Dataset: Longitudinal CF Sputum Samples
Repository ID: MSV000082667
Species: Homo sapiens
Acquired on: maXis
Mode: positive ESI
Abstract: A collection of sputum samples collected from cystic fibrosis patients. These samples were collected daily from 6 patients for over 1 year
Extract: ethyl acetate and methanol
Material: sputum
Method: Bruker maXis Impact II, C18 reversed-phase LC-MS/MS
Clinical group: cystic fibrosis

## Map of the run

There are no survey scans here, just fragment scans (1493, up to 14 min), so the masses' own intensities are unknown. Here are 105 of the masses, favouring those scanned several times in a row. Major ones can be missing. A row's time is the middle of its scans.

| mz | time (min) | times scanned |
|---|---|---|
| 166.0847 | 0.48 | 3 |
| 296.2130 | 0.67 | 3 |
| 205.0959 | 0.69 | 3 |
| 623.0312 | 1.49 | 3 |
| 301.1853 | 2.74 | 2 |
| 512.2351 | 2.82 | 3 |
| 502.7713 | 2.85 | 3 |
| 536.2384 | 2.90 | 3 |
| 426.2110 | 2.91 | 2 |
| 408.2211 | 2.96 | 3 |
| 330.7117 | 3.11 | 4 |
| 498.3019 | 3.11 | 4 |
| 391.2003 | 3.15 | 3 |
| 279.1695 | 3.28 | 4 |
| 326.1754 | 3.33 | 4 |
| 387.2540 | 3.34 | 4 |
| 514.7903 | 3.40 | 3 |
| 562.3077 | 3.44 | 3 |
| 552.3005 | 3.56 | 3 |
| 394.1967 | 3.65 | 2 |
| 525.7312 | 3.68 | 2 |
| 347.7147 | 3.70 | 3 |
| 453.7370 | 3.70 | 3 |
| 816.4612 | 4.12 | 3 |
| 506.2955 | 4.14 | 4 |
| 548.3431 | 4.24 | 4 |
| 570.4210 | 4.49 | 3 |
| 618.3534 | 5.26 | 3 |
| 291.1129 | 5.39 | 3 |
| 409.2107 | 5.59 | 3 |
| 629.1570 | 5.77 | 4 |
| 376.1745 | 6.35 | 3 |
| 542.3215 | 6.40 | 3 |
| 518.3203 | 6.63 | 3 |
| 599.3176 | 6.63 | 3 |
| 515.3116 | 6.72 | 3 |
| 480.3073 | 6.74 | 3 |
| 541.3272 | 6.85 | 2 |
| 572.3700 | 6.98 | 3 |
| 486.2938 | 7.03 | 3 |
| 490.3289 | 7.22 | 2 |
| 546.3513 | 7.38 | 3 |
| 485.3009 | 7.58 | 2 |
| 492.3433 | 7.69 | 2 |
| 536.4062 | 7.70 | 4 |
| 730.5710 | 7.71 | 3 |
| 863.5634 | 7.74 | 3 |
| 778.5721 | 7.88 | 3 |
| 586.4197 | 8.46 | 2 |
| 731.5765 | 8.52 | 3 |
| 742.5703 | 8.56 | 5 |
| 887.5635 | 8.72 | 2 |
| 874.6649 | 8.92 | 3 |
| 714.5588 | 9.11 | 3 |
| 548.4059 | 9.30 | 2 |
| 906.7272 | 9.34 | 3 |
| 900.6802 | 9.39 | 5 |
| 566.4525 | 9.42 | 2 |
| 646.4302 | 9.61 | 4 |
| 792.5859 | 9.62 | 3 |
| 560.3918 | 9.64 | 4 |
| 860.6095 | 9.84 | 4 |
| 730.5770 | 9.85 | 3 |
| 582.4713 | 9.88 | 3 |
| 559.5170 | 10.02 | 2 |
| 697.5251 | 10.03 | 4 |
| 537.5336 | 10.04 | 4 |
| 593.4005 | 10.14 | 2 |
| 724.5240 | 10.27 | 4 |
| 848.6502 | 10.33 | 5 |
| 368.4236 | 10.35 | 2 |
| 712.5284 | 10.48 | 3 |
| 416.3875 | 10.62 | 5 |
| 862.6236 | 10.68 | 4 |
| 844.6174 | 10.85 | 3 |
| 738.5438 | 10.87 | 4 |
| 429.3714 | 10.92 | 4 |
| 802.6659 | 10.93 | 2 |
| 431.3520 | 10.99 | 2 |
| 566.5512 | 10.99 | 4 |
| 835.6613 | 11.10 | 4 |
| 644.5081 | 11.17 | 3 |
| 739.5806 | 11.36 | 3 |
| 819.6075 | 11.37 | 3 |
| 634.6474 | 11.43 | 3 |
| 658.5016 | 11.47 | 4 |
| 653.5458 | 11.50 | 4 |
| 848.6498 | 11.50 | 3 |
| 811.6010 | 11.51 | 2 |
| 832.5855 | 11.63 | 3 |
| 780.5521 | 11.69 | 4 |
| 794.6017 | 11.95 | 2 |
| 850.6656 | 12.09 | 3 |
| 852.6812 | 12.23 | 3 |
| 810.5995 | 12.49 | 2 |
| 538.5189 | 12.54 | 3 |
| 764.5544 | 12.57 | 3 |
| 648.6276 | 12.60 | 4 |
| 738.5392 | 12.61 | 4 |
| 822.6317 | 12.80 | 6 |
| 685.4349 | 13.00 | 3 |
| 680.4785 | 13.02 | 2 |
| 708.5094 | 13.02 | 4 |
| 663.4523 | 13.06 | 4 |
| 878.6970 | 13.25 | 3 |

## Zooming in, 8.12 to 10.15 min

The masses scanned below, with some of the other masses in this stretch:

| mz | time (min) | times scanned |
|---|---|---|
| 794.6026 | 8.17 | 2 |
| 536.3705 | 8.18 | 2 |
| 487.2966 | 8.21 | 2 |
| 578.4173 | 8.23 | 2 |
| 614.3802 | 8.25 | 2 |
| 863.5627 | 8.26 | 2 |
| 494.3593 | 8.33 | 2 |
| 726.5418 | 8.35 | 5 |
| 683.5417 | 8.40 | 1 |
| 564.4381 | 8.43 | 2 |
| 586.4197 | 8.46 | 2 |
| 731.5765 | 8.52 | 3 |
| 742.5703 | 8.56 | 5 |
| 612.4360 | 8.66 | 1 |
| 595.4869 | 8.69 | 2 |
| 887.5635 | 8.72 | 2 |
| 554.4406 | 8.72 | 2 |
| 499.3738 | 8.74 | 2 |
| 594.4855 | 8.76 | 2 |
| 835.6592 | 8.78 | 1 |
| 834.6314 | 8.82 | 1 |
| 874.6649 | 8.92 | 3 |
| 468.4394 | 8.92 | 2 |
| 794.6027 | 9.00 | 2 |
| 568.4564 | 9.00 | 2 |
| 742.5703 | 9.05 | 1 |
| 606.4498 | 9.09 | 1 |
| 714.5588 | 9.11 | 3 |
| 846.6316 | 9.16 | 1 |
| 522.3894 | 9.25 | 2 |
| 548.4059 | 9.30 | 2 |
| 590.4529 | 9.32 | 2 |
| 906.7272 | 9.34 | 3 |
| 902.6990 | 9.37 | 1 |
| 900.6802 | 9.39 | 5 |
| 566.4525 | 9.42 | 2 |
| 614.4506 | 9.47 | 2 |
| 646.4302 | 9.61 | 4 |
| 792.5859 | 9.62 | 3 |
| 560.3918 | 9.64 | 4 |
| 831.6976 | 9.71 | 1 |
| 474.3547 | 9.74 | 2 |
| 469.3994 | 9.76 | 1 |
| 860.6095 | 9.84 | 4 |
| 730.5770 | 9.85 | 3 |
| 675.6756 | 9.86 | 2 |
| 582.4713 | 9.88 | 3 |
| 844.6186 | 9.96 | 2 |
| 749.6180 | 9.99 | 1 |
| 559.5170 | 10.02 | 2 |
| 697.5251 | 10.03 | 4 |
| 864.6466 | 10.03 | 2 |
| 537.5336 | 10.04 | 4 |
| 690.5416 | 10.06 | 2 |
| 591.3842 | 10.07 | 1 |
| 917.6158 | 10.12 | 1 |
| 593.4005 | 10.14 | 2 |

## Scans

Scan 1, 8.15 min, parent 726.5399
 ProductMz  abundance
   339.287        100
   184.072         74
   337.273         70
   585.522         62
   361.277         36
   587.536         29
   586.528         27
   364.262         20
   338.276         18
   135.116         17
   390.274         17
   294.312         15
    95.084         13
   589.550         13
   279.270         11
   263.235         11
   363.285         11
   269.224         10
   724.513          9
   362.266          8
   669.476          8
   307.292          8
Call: Fragment formulas: 339.287 C21H39O3+, 184.072 C5H15NO4P+. Ion formula C41H77NO7P+; adduct and structure open. (p = 0.99) Class: Glycerophospholipids.

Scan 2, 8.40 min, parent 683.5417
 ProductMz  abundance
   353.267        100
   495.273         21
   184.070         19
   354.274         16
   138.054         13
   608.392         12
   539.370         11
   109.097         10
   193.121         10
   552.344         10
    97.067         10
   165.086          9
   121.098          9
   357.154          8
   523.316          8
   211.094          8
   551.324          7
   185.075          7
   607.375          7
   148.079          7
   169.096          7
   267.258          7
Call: Ion formula C38H76NaO8+; adduct and structure open. This scan alone may not settle the call. (p = 0.93)

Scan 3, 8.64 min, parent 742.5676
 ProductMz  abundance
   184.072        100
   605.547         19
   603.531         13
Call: C42H81NO7P+; most likely C42H80NO7P as [M+H]+. No structure assigned. (p = 0.85) Class: Glycerophospholipids. This scan alone may not settle the call.

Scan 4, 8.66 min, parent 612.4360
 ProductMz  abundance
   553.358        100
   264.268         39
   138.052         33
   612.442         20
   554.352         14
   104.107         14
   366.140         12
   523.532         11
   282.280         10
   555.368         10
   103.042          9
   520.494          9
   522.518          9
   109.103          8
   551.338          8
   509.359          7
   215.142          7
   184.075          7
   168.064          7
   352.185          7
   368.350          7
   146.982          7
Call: Precursor loses C3H9N to 553.358. A weak lead: LPC O-24:2, C32H64NO6P, [M+Na]+. Another ion of the same compound would help confirm this. (p = 0.87)

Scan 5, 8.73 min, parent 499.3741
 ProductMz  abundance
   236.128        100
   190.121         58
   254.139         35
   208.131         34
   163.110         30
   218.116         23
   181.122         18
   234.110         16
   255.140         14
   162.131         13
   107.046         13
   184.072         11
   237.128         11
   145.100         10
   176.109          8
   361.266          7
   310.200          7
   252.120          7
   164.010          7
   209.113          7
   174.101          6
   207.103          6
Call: Fragments: 208.131 C12H18NO2+, 190.121 C12H16NO+, 163.110 C11H15O+. Ion formula probably C27H51N2O6+. (p = 0.61)

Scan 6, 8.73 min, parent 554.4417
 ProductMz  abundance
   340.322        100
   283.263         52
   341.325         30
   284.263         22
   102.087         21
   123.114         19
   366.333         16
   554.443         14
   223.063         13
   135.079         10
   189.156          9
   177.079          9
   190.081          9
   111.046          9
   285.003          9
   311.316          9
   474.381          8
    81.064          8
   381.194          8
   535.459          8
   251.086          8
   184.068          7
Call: Ion formula C32H60NO6+; adduct and structure open. This scan alone may not settle the call.

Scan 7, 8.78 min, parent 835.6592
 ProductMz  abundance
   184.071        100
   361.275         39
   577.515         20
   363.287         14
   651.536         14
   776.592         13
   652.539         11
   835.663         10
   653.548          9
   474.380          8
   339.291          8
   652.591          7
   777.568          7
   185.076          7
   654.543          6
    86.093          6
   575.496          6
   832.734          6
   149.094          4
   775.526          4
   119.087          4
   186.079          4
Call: A weak lead: SM 44:5;O2, C49H91N2O6P, [M+H]+. This scan alone may not settle the call. (p = 0.50)

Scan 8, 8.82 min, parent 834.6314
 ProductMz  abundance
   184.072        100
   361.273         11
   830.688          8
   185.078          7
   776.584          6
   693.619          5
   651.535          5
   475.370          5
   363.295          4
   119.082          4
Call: Ion formula probably C49H89NO7P+. This scan alone may not settle the call. (p = 0.72)

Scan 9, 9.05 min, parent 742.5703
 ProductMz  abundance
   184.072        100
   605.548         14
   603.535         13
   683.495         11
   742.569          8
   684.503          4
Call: Precursor loses C3H9N to 683.495. Fragment formulas: 683.495 C39H72O7P+, 605.548 C39H73O4+, 184.072 C5H15NO4P+. Probably PC O-34:3, C42H80NO7P, as [M+H]+. (p = 0.77)

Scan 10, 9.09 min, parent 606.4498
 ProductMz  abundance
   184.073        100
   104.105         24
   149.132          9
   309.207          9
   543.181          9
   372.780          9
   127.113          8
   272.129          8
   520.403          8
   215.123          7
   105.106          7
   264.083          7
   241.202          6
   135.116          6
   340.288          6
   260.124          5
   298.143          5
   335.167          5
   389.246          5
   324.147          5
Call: Fragment formulas: 184.073 C5H15NO4P+, 149.132 C11H17+, 135.116 C10H15+. C32H65NO7P+; most likely C32H64NO7P as [M+H]+. No structure assigned. (p = 0.77) Class: Glycerophospholipids.

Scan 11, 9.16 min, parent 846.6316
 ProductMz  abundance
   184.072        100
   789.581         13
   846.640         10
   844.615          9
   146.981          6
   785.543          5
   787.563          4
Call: A weak lead: PC O-42:7, C50H88NO7P, [M+H]+. This scan alone may not settle the call. (p = 0.68)

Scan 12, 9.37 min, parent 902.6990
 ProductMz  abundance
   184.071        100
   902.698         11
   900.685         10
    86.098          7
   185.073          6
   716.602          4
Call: Fragments: 716.602 C45H83NO3P+, 184.071 C5H15NO4P+. Ion formula probably C54H97NO7P+. (p = 0.65)

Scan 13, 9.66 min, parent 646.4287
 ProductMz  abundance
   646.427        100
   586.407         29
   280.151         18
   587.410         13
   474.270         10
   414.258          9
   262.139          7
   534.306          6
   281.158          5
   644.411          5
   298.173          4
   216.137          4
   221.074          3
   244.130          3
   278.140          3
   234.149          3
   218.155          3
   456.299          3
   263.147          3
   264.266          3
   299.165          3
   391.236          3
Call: Precursor loses C2H4O2 to 586.407. Assigned product ions: 414.258 C23H37NNaO4+, 281.158 C12H25O7+, 262.139 C13H21NNaO3+. Ion formula probably C35H61NNaO8+. (p = 0.69)

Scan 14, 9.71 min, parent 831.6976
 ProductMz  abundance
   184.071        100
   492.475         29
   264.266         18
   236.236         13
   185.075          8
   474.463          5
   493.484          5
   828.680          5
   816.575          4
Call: Probably PC O-40:1, C48H96NO7P, as [M+H]+. What was isolated is the M+1 isotope of that ion. (p = 0.82)

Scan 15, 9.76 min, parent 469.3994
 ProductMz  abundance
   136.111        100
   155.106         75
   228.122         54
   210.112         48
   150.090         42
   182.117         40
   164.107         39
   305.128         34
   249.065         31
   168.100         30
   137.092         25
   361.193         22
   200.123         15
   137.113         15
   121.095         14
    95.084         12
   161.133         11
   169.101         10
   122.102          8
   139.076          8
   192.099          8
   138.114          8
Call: Fragments with one fitting formula: 164.107 C10H14NO+, 155.106 C9H15O2+, 136.111 C9H14N+. Formula candidates: C27H53N2O4+ 0.38.

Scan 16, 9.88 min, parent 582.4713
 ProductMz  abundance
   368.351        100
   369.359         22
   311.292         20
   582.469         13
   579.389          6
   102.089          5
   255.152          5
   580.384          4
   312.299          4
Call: Ion formula C34H64NO6+; adduct and structure open. This scan alone may not settle the call. (p = 0.91)

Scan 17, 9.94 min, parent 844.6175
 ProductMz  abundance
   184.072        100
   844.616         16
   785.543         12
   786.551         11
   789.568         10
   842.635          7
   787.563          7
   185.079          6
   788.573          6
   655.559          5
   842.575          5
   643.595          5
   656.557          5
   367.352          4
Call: Precursor loses C3H9N to 785.543. Assigned product ions: 785.543 C45H79NaO7P+, 185.079 C9H13O4+. Ion formula probably C48H88NNaO7P+. (p = 0.52)

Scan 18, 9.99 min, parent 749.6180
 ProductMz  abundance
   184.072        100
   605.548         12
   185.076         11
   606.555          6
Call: Formula candidates: C41H86N2O7P+ 0.10.

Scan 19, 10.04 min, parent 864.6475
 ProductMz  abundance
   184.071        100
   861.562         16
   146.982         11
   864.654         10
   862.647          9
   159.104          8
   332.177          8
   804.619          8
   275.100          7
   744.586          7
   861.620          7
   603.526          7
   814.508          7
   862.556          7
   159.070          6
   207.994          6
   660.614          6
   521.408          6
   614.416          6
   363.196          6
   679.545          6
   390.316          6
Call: Peaks explained: 804.619 C48H87NO6P+, 603.526 C39H71O4+, 521.408 C32H58O3P+, 275.100 C12H20O5P+, 184.071 C5H15NO4P+, 146.982 C4H4O4P+. Probably PC 42:5, C50H90NO8P, as [M+H]+. (p = 0.75)

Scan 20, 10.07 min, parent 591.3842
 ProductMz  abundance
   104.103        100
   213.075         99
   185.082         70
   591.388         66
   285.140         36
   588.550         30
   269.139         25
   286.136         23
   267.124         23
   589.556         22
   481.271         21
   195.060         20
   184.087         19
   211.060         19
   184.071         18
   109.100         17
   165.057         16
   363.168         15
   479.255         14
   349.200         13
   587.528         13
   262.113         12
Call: Fragments with one fitting formula: 109.100 C8H13+.

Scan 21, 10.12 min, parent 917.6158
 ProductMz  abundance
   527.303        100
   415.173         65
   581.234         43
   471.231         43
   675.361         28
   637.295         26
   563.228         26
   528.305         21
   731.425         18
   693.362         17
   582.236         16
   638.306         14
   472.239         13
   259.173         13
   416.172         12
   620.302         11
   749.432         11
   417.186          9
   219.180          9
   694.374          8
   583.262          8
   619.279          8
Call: Ion formula probably C56H85O10+. This scan alone may not settle the call.

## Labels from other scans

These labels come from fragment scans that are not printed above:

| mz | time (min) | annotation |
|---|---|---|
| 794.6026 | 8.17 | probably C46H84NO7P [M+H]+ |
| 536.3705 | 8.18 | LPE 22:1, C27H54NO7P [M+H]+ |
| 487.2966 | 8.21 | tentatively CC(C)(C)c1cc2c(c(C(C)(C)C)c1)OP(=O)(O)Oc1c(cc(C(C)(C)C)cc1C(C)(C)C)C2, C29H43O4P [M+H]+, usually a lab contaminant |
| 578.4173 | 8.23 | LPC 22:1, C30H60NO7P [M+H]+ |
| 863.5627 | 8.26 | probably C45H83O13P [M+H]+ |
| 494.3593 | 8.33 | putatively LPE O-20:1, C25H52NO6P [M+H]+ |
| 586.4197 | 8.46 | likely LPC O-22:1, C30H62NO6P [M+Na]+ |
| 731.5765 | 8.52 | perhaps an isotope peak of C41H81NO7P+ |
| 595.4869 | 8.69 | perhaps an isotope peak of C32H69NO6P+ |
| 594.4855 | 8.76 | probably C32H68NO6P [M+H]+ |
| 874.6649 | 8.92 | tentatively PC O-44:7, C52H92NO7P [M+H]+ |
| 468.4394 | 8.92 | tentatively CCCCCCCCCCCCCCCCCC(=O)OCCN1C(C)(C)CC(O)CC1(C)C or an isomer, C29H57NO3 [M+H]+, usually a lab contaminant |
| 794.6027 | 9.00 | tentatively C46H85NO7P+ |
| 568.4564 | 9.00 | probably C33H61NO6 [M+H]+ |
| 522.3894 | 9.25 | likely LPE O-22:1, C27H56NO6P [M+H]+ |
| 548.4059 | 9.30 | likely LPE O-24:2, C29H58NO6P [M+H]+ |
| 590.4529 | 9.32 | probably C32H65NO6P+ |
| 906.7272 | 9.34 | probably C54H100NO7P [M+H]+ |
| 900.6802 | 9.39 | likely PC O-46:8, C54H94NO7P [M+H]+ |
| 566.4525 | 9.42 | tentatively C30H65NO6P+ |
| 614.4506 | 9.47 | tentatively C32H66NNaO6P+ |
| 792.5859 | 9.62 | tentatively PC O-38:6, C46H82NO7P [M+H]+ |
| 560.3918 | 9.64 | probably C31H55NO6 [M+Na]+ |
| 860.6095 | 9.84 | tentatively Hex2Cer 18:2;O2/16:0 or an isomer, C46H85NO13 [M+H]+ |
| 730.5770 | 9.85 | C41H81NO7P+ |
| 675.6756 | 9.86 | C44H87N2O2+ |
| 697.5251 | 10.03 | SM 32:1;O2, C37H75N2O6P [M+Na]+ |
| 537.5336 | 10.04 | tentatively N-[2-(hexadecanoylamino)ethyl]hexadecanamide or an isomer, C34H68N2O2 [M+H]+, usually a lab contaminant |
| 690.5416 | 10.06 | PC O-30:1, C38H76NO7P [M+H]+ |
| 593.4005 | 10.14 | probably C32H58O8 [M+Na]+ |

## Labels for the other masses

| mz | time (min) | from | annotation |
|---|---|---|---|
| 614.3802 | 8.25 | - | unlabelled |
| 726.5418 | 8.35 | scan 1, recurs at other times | C41H77NO7P+ (perhaps background, or a peak's tail) |
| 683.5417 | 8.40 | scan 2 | probably C38H76NaO8+ |
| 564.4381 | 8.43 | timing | probably [M+H]+ of the molecule that gives 586.4197 (likely LPC O-22:1) |
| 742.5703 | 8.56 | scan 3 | probably C42H80NO7P [M+H]+ |
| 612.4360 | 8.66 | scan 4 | tentatively LPC O-24:2, C32H64NO6P [M+Na]+ |
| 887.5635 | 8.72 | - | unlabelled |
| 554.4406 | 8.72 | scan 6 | probably C32H60NO6+ |
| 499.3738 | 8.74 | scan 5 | tentatively C27H51N2O6+ |
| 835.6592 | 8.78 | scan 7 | tentatively SM 44:5;O2, C49H91N2O6P [M+H]+ |
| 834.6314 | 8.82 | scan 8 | tentatively C49H89NO7P+ |
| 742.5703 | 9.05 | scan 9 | likely PC O-34:3, C42H80NO7P [M+H]+ |
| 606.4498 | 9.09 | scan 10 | probably C32H64NO7P [M+H]+ |
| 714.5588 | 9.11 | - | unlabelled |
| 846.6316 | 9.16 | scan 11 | tentatively PC O-42:7, C50H88NO7P [M+H]+ |
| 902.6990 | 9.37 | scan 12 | tentatively C54H97NO7P+ |
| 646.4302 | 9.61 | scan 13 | tentatively C35H61NNaO8+ |
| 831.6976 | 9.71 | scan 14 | perhaps an isotope peak of C48H97NO7P+ |
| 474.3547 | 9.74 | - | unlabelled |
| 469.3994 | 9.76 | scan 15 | unlabelled |
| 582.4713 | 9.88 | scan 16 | probably C34H64NO6+ |
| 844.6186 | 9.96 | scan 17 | tentatively C48H88NNaO7P+ |
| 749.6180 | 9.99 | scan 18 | unlabelled |
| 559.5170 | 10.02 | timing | probably [M+Na]+ of the molecule that gives 537.5336 (tentatively N-[2-(hexadecanoylamino)ethyl]hexadecanamide or an isomer), usually a lab contaminant |
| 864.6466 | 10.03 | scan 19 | likely PC 42:5, C50H90NO8P [M+H]+ |
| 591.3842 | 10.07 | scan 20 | unlabelled |
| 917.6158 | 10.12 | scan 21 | tentatively C56H85O10+ |

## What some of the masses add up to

- At 8.46 min, 2 masses probably come from one molecule, likely LPC O-22:1 (C30H62NO6P): 586.4197 [M+Na]+ and 564.4381 [M+H]+.
- At 10.04 min, 2 masses probably come from one molecule, tentatively N-[2-(hexadecanoylamino)ethyl]hexadecanamide or an isomer (C34H68N2O2), usually a lab contaminant: 537.5336 [M+H]+ and 559.5170 [M+Na]+.